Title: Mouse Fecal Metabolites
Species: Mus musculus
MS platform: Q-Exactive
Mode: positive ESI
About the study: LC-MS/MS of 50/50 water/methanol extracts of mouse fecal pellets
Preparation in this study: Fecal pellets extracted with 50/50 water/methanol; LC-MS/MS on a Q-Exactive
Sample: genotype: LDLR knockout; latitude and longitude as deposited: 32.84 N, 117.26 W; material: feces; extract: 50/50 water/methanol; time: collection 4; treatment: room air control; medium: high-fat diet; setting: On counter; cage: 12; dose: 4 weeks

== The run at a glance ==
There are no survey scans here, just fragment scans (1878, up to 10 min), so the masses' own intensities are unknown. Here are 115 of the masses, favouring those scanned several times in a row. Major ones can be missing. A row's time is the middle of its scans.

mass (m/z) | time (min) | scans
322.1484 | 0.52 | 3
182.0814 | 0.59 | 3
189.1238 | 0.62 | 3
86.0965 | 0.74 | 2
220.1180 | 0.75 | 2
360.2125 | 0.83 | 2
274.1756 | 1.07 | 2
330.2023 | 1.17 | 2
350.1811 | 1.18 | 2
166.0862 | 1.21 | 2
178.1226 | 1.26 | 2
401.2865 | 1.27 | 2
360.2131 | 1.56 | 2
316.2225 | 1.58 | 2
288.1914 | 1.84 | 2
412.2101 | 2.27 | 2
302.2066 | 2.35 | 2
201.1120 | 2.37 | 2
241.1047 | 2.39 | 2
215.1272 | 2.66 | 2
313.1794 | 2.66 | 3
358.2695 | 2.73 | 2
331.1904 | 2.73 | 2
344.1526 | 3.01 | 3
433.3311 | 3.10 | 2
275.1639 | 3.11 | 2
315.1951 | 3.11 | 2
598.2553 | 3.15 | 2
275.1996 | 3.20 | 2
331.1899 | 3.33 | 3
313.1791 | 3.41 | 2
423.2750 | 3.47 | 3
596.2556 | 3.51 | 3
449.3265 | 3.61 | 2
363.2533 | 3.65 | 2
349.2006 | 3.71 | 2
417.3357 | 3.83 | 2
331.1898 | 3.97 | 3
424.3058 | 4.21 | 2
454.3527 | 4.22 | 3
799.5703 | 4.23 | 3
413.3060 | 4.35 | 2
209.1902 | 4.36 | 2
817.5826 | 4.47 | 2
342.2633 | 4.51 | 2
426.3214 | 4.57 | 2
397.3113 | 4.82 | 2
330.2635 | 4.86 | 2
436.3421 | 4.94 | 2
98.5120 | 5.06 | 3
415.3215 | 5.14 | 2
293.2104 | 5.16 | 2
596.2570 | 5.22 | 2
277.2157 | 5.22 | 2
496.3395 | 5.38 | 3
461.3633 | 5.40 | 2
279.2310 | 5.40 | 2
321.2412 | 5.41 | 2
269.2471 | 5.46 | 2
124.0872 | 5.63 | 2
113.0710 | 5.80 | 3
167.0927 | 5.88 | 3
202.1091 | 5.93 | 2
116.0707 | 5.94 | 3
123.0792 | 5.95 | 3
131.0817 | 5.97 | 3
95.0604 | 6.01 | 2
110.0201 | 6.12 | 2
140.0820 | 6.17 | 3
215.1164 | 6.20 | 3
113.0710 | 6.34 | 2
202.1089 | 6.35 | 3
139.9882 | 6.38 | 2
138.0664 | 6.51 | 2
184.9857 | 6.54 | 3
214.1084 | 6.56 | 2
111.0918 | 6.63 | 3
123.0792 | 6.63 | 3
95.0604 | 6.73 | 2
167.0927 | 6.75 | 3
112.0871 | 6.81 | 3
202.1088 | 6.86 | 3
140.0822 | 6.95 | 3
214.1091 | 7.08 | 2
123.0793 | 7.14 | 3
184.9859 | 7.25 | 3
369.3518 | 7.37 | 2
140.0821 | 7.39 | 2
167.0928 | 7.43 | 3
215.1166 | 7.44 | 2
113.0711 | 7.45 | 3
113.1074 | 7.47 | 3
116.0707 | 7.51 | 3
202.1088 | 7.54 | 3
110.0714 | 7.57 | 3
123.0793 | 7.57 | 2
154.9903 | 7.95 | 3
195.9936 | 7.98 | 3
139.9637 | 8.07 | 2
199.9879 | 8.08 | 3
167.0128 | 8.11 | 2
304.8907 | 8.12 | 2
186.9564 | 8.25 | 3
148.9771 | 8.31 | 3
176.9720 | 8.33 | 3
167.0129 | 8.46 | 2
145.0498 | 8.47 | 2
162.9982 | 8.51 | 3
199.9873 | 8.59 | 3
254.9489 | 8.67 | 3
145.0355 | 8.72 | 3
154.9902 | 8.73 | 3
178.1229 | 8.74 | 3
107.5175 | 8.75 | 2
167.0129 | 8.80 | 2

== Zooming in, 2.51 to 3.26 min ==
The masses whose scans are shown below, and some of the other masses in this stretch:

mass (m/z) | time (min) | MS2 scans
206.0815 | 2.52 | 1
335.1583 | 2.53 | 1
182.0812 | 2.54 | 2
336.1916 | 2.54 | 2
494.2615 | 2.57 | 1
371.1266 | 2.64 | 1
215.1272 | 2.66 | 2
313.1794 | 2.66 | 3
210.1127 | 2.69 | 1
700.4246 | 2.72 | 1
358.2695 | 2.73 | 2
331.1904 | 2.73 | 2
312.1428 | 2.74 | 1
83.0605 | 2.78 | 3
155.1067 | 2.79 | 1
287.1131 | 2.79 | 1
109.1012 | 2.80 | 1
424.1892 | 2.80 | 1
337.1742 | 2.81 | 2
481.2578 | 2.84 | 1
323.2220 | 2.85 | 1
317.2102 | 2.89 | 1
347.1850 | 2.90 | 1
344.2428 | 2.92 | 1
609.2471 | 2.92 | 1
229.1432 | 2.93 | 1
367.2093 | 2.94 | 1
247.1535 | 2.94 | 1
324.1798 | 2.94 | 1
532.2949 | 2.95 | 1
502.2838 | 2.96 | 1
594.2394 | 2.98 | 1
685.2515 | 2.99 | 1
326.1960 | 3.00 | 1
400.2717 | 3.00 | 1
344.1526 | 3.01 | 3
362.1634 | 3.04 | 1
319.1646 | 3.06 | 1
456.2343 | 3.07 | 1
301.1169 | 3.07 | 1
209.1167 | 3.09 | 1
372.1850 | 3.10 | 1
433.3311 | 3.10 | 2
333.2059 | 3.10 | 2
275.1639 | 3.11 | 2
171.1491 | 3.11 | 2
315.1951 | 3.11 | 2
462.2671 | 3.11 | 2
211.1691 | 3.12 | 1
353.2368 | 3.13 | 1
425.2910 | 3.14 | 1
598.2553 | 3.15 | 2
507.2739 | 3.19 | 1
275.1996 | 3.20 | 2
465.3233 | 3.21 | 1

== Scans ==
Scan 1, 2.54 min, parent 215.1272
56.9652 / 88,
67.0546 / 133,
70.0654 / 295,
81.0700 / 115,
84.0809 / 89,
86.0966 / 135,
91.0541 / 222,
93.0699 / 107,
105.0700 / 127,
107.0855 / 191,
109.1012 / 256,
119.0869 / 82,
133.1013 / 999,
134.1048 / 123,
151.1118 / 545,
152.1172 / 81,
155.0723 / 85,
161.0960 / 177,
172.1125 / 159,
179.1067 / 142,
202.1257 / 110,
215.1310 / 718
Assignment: Losses from the precursor: 2 H2O to 179.1067, 3 H2O to 161.0960, CH2O2 + H2O to 151.1118. Small ions: 109.1012 C8H13+, 107.0855 C8H11+, 93.0699 C7H9+, 86.0966 C5H12N+, 84.0809 C5H10N+, 81.0700 C6H9+, 70.0654 C4H8N+, 67.0546 C5H7+. No confident formula. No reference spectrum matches.

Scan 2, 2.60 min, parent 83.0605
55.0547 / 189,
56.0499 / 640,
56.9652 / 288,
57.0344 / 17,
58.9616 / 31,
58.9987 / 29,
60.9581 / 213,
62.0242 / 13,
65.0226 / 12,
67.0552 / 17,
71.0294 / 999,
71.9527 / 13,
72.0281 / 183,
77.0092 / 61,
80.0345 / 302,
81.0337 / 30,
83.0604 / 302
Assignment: Composition C4H7N2+; not identified further. A better scan would help confirm this. Much of the strong signal is not assigned to this ion.

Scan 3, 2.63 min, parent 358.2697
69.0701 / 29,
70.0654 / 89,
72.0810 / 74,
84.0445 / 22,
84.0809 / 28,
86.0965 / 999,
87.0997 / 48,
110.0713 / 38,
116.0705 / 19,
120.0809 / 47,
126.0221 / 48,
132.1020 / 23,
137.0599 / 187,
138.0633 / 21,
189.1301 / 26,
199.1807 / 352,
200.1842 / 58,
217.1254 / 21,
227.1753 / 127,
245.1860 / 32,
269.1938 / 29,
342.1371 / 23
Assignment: Ion C18H36N3O4+, likely [M+H]+ of C18H35N3O4; structure open.
Peaks:
- 70.0654 C4H8N+
- 72.0810 C4H10N+
- 86.0965 C5H12N+
- 120.0809 C8H10N+
- 137.0599 C8H9O2+
- 199.1807 C11H23N2O+ (C7H13NO3 lost)
- 227.1753 C12H23N2O2+ (C6H13NO2 lost)
Candidates for C18H35N3O4 [M+H]+, with the chance of each:
- Leu-leu-leu, CC(C)CC(N)C(=O)NC(CC(C)C)C(=O)NC(CC(C)C)C(=O)O 15%
- Ile-Ile-Ile, CCC(C)C(N)C(=O)NC(C(=O)NC(C(=O)O)C(C)CC)C(C)CC 4%
- other 81%

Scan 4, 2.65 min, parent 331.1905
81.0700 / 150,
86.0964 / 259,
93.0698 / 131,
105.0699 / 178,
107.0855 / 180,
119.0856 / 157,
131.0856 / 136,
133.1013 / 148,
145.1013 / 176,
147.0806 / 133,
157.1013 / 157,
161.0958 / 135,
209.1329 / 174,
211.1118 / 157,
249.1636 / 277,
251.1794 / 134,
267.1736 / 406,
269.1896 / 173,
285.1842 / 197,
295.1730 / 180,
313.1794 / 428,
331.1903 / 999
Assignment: Losses from the precursor: H2O to 313.1794, CH2O2 to 285.1842, CH2O2 + H2O to 267.1736. Small ions: 157.1013 C12H13+, 145.1013 C11H13+, 133.1013 C10H13+, 131.0856 C10H11+, 119.0856 C9H11+, 107.0855 C8H11+, 105.0699 C8H9+, 93.0698 C7H9+, 86.0964 C5H12N+, 81.0700 C6H9+. No confident formula. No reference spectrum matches.

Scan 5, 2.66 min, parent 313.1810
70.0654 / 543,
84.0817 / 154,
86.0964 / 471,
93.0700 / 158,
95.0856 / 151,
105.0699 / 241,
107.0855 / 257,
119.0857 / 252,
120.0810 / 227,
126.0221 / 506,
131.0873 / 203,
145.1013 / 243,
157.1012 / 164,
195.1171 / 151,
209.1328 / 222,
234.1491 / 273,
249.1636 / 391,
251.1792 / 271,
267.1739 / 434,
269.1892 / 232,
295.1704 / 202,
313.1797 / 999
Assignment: Losses from the precursor: H2O to 295.1704, CH2O2 + H2O to 249.1636. Small ions: 157.1012 C12H13+, 145.1013 C11H13+, 120.0810 C8H10N+, 119.0857 C9H11+, 107.0855 C8H11+, 105.0699 C8H9+, 95.0856 C7H11+, 93.0700 C7H9+, 86.0964 C5H12N+, 84.0817 C5H10N+, 70.0654 C4H8N+. No confident formula. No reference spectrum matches.

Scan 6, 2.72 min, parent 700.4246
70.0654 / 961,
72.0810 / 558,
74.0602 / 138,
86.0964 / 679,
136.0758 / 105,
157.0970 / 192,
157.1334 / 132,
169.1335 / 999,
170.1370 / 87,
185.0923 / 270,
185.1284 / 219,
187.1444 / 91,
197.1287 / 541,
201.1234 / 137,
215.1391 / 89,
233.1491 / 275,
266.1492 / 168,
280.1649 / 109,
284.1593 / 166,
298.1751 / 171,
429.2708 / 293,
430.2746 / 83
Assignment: Ion C32H58N7O10+, likely [M+H]+ of C32H57N7O10; structure open.
Peaks:
- 70.0654 C4H8N+
- 72.0810 C4H10N+
- 74.0602 C3H8NO+
- 86.0964 C5H12N+
- 136.0758 C8H10NO+
- 157.0970 C7H13N2O2+
- 157.1334 C8H17N2O+
- 169.1335 C9H17N2O+
- 185.0923 C8H13N2O3+
- 185.1284 C9H17N2O2+
- 187.1444 C9H19N2O2+
- 197.1287 C10H17N2O2+
- 201.1234 C9H17N2O3+
- 215.1391 C10H19N2O3+
- 233.1491 C10H21N2O4+
- 266.1492 C13H20N3O3+
- 280.1649 C14H22N3O3+
- 298.1751 C14H24N3O4+

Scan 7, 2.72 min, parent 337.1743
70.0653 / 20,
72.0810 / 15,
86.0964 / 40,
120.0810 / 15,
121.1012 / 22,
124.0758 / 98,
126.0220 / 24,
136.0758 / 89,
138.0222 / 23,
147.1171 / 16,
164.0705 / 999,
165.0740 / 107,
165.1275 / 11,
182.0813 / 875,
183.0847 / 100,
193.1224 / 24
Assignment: Ion C17H25N2O5+, likely [M+H]+ of C17H24N2O5; structure open. A better scan would help confirm this.
Peaks:
- 86.0964 C5H12N+
- 124.0758 C7H10NO+
- 136.0758 C8H10NO+
- 164.0705 C9H10NO2+ (C8H15NO3 lost)
- 182.0813 C9H12NO3+ (C8H13NO2 lost)

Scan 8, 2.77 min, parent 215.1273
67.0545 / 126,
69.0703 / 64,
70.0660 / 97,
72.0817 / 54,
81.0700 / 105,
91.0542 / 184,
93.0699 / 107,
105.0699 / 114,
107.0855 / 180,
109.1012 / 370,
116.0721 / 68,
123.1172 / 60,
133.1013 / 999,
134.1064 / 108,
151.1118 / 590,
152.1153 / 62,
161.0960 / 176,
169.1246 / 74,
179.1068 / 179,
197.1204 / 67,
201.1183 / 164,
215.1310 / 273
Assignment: Tentatively the lipid FA 11:2;O2 (C11H18O4, [M+H]+).
Peaks:
- 67.0545 C5H7+ (C6H12O4 lost)
- 69.0703 C5H9+ (C6H10O4 lost)
- 81.0700 C6H9+ (C5H10O4 lost)
- 91.0542 C7H7+
- 93.0699 C7H9+ (C4H10O4 lost)
- 105.0699 C8H9+
- 107.0855 C8H11+ (C3H8O4 lost)
- 109.1012 C8H13+ (C3H6O4 lost)
- 123.1172 C9H15+ (C2H4O4 lost)
- 133.1013 C10H13+
- 151.1118 C10H15O+ (CH2O2 + H2O lost)
- 161.0960 C11H13O+ (3 H2O lost)
- 179.1068 C11H15O2+ (2 H2O lost)

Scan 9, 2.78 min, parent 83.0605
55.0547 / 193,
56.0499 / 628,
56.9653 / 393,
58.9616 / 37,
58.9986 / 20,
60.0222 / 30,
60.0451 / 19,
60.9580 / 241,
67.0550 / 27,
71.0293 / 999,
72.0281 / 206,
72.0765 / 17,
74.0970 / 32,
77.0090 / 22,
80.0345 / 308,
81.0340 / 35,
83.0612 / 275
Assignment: Composition C4H7N2+; not identified further. A better scan would help confirm this. Much of the strong signal is not assigned to this ion.

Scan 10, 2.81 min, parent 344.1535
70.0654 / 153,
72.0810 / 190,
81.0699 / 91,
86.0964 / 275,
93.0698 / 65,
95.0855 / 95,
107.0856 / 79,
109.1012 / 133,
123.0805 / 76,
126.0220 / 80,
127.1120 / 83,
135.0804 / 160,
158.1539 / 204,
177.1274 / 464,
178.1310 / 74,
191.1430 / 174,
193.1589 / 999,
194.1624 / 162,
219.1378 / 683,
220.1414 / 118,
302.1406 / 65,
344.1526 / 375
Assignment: Ion C16H26NO5S+, likely [M+H]+ of C16H25NO5S; structure open.
Peaks:
- 70.0654 C4H8N+
- 72.0810 C4H10N+
- 81.0699 C6H9+
- 86.0964 C5H12N+
- 93.0698 C7H9+
- 95.0855 C7H11+
- 107.0856 C8H11+
- 109.1012 C8H13+
- 123.0805 C8H11O+
- 126.0220 C2H8NO3S+
- 127.1120 C8H15O+
- 135.0804 C9H11O+
- 158.1539 C9H20NO+ (C7H6O4S lost)
- 177.1274 C12H17O+ (C4H9NO4S lost)
- 191.1430 C13H19O+ (C3H7NO4S lost)
- 193.1589 C13H21O+ (C3H5NO4S lost)
- 219.1378 C14H19O2+ (C2H7NO3S lost)
- 302.1406 C14H24NO4S+ (C2H2O lost)
- 344.1526 C16H26NO5S+ precursor

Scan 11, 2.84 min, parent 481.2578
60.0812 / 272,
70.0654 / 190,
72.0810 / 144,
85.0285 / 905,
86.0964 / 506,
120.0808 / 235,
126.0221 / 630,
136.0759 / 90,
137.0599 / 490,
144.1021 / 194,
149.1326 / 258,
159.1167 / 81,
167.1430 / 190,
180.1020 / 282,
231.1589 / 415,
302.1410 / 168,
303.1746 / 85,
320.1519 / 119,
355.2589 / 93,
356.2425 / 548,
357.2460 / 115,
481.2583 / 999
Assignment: Ion C21H41N2O8S+, likely [M+H]+ of C21H40N2O8S; structure open. Likely class: Fatty Acyls.
Peaks:
- 60.0812 C3H10N+
- 70.0654 C4H8N+
- 72.0810 C4H10N+
- 85.0285 C4H5O2+
- 86.0964 C5H12N+
- 120.0808 C8H10N+
- 126.0221 C2H8NO3S+
- 136.0759 C8H10NO+
- 137.0599 C8H9O2+
- 144.1021 C7H14NO2+
- 149.1326 C11H17+
- 159.1167 C12H15+
- 167.1430 C11H19O+
- 180.1020 C10H14NO2+
- 231.1589 C12H23O4+
- 302.1410 C14H24NO4S+ (C7H17NO4 lost)
- 303.1746 C14H27N2O3S+ (C7H14O5 lost)
- 320.1519 C14H26NO5S+ (C7H15NO3 lost)
- 355.2589 C19H35N2O4+ (C2H6O4S lost)
- 356.2425 C19H34NO5+ (C2H7NO3S lost)
- 481.2583 C21H41N2O8S+ precursor
Candidates for C21H40N2O8S [M+H]+, with the chance of each:
- C[N+](C)(C)CC(CC(=O)[O-])OC(=O)CCCCCCCCCCC(=O)NCCS(=O)(=O)O (in silico) 21%
- other 79%

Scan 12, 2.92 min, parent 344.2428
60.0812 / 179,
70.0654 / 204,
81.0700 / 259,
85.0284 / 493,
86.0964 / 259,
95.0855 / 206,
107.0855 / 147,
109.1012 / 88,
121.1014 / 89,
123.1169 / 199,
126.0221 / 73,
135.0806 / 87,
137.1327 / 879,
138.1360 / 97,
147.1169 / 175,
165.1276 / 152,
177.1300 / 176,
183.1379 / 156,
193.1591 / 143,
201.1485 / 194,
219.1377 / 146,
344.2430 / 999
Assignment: [M+H]+ of CAR 11:1;O, C18H33NO5 (rule-based lipid annotation).
Peaks:
- 60.0812 C3H10N+
- 70.0654 C4H8N+
- 81.0700 C6H9+
- 85.0284 C4H5O2+
- 86.0964 C5H12N+
- 95.0855 C7H11+
- 107.0855 C8H11+
- 109.1012 C8H13+
- 123.1169 C9H15+
- 135.0806 C9H11O+
- 137.1327 C10H17+
- 147.1169 C11H15+
- 165.1276 C11H17O+ (C7H17NO4 lost)
- 183.1379 C11H19O2+ (C7H15NO3 lost)
- 193.1591 C13H21O+ (C5H13NO4 lost)
- 201.1485 C11H21O3+ (C7H13NO2 lost)
- 344.2430 C18H34NO5+ precursor

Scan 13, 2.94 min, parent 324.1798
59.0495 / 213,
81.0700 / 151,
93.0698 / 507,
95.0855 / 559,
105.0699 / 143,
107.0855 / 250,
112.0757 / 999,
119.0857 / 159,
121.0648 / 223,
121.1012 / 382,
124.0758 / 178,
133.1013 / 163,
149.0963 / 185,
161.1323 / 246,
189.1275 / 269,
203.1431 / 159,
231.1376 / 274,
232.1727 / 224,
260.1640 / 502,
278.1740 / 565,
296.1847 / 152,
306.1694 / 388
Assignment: Ion C17H26NO5+, likely [M+H]+ of C17H25NO5; structure open.
Peaks:
- 59.0495 C3H7O+
- 81.0700 C6H9+
- 93.0698 C7H9+
- 95.0855 C7H11+
- 105.0699 C8H9+
- 107.0855 C8H11+
- 112.0757 C6H10NO+
- 119.0857 C9H11+
- 121.0648 C8H9O+
- 124.0758 C7H10NO+
- 133.1013 C10H13+ (C7H13NO5 lost)
- 149.0963 C10H13O+ (C7H13NO4 lost)
- 161.1323 C12H17+ (C5H9NO5 lost)
- 189.1275 C13H17O+ (C4H9NO4 lost)
- 203.1431 C14H19O+ (C3H7NO4 lost)
- 231.1376 C15H19O2+ (C2H7NO3 lost)
- 260.1640 C16H22NO2+ (CH2O2 + H2O lost)
- 278.1740 C16H24NO3+ (CH2O2 lost)
- 296.1847 C16H26NO4+ (CO lost)
- 306.1694 C17H24NO4+ (H2O lost)

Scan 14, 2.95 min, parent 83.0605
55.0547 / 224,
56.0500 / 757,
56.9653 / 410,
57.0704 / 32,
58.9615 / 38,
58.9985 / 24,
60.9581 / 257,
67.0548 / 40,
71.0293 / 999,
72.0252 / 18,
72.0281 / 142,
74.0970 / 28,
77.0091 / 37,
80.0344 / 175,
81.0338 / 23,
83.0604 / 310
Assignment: Composition C4H7N2+; not identified further. A better scan would help confirm this. Much of the strong signal is not assigned to this ion.

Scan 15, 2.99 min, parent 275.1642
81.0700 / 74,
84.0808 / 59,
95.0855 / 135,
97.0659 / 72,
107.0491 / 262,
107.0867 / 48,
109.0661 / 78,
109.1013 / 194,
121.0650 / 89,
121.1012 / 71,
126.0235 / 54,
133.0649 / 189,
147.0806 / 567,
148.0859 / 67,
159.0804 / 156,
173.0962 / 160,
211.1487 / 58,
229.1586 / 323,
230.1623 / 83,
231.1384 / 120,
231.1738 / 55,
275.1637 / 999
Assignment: Losses from the precursor: CH2O2 to 229.1586, CH2O2 + H2O to 211.1487. Small ions: 109.1013 C8H13+, 107.0867 C8H11+, 97.0659 C6H9O+, 95.0855 C7H11+, 84.0808 C5H10N+, 81.0700 C6H9+. No confident formula. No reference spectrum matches.

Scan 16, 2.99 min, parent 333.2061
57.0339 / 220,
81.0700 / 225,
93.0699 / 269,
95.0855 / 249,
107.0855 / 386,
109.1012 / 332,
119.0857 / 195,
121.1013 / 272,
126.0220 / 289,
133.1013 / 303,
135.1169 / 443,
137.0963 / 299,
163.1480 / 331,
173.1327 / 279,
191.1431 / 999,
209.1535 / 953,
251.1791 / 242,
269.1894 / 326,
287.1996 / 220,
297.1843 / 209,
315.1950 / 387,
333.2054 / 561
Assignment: Composition C20H29O4+; not identified further.
Peaks:
- 57.0339 C3H5O+
- 81.0700 C6H9+
- 93.0699 C7H9+
- 95.0855 C7H11+
- 107.0855 C8H11+
- 109.1012 C8H13+
- 119.0857 C9H11+
- 133.1013 C10H13+
- 135.1169 C10H15+ (C10H14O4 lost)
- 137.0963 C9H13O+ (C11H16O3 lost)
- 163.1480 C12H19+ (C8H10O4 lost)
- 173.1327 C13H17+ (C7H12O4 lost)
- 191.1431 C13H19O+ (C7H10O3 lost)
- 209.1535 C13H21O2+ (C7H8O2 lost)
- 251.1791 C19H23+
- 269.1894 C19H25O+ (CH2O2 + H2O lost)
- 287.1996 C19H27O2+ (CH2O2 lost)
- 297.1843 C20H25O2+ (2 H2O lost)
- 315.1950 C20H27O3+ (H2O lost)
- 333.2054 C20H29O4+ precursor

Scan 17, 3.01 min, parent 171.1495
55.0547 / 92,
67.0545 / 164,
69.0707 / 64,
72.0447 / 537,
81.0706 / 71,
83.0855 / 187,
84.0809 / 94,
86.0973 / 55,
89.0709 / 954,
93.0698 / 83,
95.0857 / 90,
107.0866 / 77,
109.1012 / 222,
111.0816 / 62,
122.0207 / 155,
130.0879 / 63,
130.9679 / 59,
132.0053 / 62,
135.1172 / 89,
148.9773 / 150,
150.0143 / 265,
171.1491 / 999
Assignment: [M+H]+ of C9H18N2O; best candidate, uncertain: 3-Cyclohexyl-1,1-dimethylurea, CN(C)C(=O)NC1CCCCC1.
Peaks:
- 55.0547 C4H7+ (C5H12N2O lost)
- 67.0545 C5H7+ (C4H12N2O lost)
- 69.0707 C5H9+ (C4H10N2O lost)
- 72.0447 C3H6NO+ (C6H13N lost)
- 81.0706 C6H9+ (C3H10N2O lost)
- 83.0855 C6H11+ (C3H8N2O lost)
- 84.0809 C5H10N+ (C4H9NO lost)
- 86.0973 C5H12N+ (C4H7NO lost)
- 89.0709 C3H9N2O+ (C6H10 lost)
- 93.0698 C7H9+
- 95.0857 C7H11+ (C2H8N2O lost)
- 107.0866 C8H11+
- 109.1012 C8H13+ (CH6N2O lost)
- 111.0816 C7H11O+ (C2H8N2 lost)
- 171.1491 C9H19N2O+ precursor
Candidates for C9H18N2O [M+H]+, with the chance of each:
- 3-Cyclohexyl-1,1-dimethylurea, CN(C)C(=O)NC1CCCCC1 60%
- other 40%

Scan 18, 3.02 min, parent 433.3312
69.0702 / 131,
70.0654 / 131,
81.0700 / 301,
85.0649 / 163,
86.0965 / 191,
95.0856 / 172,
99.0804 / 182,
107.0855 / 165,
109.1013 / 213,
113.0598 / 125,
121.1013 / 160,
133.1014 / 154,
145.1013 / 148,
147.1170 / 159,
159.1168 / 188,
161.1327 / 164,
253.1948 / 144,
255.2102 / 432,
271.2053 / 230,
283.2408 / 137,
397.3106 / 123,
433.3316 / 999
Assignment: Losses from the precursor: 2 H2O to 397.3106. Small ions: 161.1327 C12H17+, 159.1168 C12H15+, 147.1170 C11H15+, 145.1013 C11H13+, 133.1014 C10H13+, 109.1013 C8H13+, 107.0855 C8H11+, 95.0856 C7H11+, 86.0965 C5H12N+, 81.0700 C6H9+, 70.0654 C4H8N+, 69.0702 C5H9+. No confident formula. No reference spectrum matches.

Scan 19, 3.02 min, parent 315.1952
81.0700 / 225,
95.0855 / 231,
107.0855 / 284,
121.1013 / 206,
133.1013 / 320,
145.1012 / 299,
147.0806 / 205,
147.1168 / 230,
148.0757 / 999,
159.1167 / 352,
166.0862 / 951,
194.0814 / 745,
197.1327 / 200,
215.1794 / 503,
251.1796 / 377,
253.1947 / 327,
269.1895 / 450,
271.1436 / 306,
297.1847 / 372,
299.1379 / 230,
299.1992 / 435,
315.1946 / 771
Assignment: Composition C20H27O3+; not identified further.
Peaks:
- 81.0700 C6H9+
- 95.0855 C7H11+
- 107.0855 C8H11+
- 133.1013 C10H13+ (C10H14O3 lost)
- 145.1012 C11H13+ (C9H14O3 lost)
- 147.0806 C10H11O+ (C10H16O2 lost)
- 147.1168 C11H15+ (C9H12O3 lost)
- 159.1167 C12H15+ (C8H12O3 lost)
- 197.1327 C15H17+ (C5H10O3 lost)
- 215.1794 C16H23+ (C4H4O3 lost)
- 251.1796 C19H23+ (CH2O2 + H2O lost)
- 253.1947 C19H25+ (CH2O3 lost)
- 269.1895 C19H25O+ (CH2O2 lost)
- 297.1847 C20H25O2+ (H2O lost)
- 315.1946 C20H27O3+ precursor
Candidates for C20H26O3 [M+H]+, with the chance of each:
- Momilactone A, C=CC1(C)CCC2C(=CC3OC(=O)C4(C)C(=O)CCC2(C)C34)C1 11%
- other 89%

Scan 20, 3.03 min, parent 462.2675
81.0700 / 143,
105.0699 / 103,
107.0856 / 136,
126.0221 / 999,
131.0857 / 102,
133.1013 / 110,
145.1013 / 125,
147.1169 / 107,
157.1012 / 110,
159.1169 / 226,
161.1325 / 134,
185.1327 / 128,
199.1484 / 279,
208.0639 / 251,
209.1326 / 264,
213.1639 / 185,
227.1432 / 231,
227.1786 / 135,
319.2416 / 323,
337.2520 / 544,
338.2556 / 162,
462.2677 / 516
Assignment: Best ion formula, uncertain: C26H40NO4S+.
Peaks:
- 81.0700 C6H9+
- 105.0699 C8H9+
- 107.0856 C8H11+
- 126.0221 C2H8NO3S+
- 131.0857 C10H11+
- 133.1013 C10H13+
- 145.1013 C11H13+
- 147.1169 C11H15+
- 157.1012 C12H13+
- 159.1169 C12H15+
- 161.1325 C12H17+
- 185.1327 C14H17+
- 199.1484 C15H19+
- 208.0639 C7H14NO4S+
- 209.1326 C16H17+
- 213.1639 C16H21+
- 227.1432 C16H19O+
- 227.1786 C17H23+
- 319.2416 C24H31+
- 337.2520 C24H33O+ (C2H7NO3S lost)
- 462.2677 C26H40NO4S+ precursor

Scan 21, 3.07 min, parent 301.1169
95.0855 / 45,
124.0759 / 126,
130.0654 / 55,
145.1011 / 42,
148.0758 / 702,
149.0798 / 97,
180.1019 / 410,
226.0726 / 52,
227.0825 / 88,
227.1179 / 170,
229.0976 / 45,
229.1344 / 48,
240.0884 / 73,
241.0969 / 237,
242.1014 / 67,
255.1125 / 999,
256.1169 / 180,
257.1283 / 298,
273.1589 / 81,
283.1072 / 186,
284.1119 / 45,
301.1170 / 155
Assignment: Ion C16H17N2O4+, likely [M+H]+ of C16H16N2O4; structure open.
Peaks:
- 95.0855 C7H11+
- 124.0759 C7H10NO+ (C9H7NO3 lost)
- 130.0654 C9H8N+ (C7H9NO4 lost)
- 145.1011 C11H13+ (C5H4N2O4 lost)
- 148.0758 C9H10NO+ (C7H7NO3 lost)
- 180.1019 C10H14NO2+ (C6H3NO2 lost)
- 227.0825 C13H11N2O2+ (C3H6O2 lost)
- 227.1179 C14H15N2O+ (C2H2O3 lost)
- 229.0976 C13H13N2O2+ (C3H4O2 lost)
- 229.1344 C14H17N2O+ (C2O3 lost)
- 241.0969 C14H13N2O2+ (C2H4O2 lost)
- 255.1125 C15H15N2O2+ (CH2O2 lost)
- 257.1283 C15H17N2O2+ (CO2 lost)
- 283.1072 C16H15N2O3+ (H2O lost)
- 301.1170 C16H17N2O4+ precursor

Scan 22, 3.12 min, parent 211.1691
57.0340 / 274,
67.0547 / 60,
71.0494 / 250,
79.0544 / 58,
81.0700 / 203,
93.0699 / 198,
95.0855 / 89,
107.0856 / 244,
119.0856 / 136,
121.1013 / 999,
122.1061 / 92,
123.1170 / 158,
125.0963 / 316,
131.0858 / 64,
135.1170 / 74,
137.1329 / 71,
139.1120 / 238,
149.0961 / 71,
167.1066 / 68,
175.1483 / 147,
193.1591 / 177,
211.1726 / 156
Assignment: Ion C13H23O2+, likely [M+H]+ of C13H22O2; structure open.
Peaks:
- 57.0340 C3H5O+ (C10H18O lost)
- 67.0547 C5H7+ (C8H16O2 lost)
- 71.0494 C4H7O+ (C9H16O lost)
- 79.0544 C6H7+ (C7H16O2 lost)
- 81.0700 C6H9+ (C7H14O2 lost)
- 93.0699 C7H9+ (C6H14O2 lost)
- 95.0855 C7H11+ (C6H12O2 lost)
- 107.0856 C8H11+ (C5H12O2 lost)
- 123.1170 C9H15+ (C4H8O2 lost)
- 125.0963 C8H13O+ (C5H10O lost)
- 131.0858 C10H11+
- 135.1170 C10H15+ (C3H8O2 lost)
- 137.1329 C10H17+ (C3H6O2 lost)
- 139.1120 C9H15O+ (C4H8O lost)
- 149.0961 C10H13O+
- 167.1066 C10H15O2+ (C3H8 lost)
- 175.1483 C13H19+ (2 H2O lost)
- 193.1591 C13H21O+ (H2O lost)

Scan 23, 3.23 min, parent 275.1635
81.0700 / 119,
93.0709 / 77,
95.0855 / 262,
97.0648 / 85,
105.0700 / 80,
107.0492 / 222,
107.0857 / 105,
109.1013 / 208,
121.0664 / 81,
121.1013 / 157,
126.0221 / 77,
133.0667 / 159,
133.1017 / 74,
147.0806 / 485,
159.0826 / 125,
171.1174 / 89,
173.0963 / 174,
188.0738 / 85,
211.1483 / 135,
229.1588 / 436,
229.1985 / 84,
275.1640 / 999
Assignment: [M+H]+ of C17H22O3; best candidate, uncertain: Podocarpic acid, CC1(C(=O)O)CCCC2(C)c3cc(O)ccc3CCC12. Likely class: Prenol lipids.
Peaks:
- 81.0700 C6H9+ (C11H14O3 lost)
- 93.0709 C7H9+ (C10H14O3 lost)
- 95.0855 C7H11+ (C10H12O3 lost)
- 97.0648 C6H9O+ (C11H14O2 lost)
- 105.0700 C8H9+ (C9H14O3 lost)
- 107.0492 C7H7O+ (C10H16O2 lost)
- 107.0857 C8H11+ (C9H12O3 lost)
- 109.1013 C8H13+ (C9H10O3 lost)
- 133.1017 C10H13+ (C7H10O3 lost)
- 147.0806 C10H11O+ (C7H12O2 lost)
- 171.1174 C13H15+ (C4H8O3 lost)
- 173.0963 C12H13O+ (C5H10O2 lost)
- 211.1483 C16H19+ (CH2O2 + H2O lost)
- 229.1588 C16H21O+ (CH2O2 lost)
- 275.1640 C17H23O3+ precursor
Candidates for C17H22O3 [M+H]+, with the chance of each:
- Podocarpic acid, CC1(C(=O)O)CCCC2(C)c3cc(O)ccc3CCC12 55%
- 13-Hydroxy-8,11,13-podocarpatrien-18-oic acid, CC1(C(=O)O)CCCC2(C)c3ccc(O)cc3CCC12 16%
- other 29%

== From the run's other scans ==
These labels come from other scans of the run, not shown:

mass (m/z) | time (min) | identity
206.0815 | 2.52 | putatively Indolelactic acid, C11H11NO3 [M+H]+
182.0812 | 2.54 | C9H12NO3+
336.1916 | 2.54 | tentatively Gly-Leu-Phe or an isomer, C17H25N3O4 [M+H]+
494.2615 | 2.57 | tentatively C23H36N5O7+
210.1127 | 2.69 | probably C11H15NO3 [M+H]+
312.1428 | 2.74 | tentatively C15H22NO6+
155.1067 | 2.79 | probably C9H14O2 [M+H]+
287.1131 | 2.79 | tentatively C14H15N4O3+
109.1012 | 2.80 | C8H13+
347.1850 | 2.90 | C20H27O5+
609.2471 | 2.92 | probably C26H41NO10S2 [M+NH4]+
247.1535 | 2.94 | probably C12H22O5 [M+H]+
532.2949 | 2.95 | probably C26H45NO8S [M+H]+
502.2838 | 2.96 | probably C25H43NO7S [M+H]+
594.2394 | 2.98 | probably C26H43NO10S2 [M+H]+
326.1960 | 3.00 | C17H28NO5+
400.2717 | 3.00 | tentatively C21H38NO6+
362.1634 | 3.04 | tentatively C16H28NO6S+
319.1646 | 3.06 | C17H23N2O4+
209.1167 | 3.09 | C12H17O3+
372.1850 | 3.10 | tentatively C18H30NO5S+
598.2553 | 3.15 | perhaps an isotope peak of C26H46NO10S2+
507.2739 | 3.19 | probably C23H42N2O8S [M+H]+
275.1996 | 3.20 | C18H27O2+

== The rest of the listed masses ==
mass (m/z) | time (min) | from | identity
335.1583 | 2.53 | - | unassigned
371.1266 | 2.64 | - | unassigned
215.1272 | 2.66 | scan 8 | tentatively FA 11:2;O2, C11H18O4 [M+H]+
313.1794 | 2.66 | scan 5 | unassigned
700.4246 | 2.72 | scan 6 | probably C32H57N7O10 [M+H]+
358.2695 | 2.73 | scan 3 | probably C18H35N3O4 [M+H]+
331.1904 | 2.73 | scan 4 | unassigned
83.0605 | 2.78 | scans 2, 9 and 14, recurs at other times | probably C4H7N2+ (the spectrum may be mixed) (perhaps background, or a peak's tail)
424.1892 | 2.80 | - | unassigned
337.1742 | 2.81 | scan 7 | probably C17H24N2O5 [M+H]+
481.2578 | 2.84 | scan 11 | probably C21H40N2O8S [M+H]+
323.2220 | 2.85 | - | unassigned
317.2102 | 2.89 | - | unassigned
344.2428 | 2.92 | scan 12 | CAR 11:1;O, C18H33NO5 [M+H]+
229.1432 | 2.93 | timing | probably [M+H-H2O]+ of the molecule that gives 247.1535 (C12H22O5)
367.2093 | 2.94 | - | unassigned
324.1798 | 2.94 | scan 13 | probably C17H25NO5 [M+H]+
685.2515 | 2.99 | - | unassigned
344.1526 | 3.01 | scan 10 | probably C16H25NO5S [M+H]+
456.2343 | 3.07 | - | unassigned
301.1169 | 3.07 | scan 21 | probably C16H16N2O4 [M+H]+
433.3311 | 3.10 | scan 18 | unassigned
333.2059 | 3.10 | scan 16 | C20H29O4+
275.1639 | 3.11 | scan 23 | tentatively Podocarpic acid, C17H22O3 [M+H]+
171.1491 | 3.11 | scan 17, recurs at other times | tentatively 3-Cyclohexyl-1,1-dimethylurea, C9H18N2O [M+H]+ (perhaps background, or a peak's tail)
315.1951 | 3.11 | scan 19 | C20H27O3+
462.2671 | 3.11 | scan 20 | tentatively C26H40NO4S+
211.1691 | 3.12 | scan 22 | probably C13H22O2 [M+H]+
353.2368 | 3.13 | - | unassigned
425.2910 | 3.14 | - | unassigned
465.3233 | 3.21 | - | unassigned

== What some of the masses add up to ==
- At 2.94 min, 2 masses probably come from one molecule, C12H22O5: 247.1535 [M+H]+ and 229.1432 [M+H-H2O]+.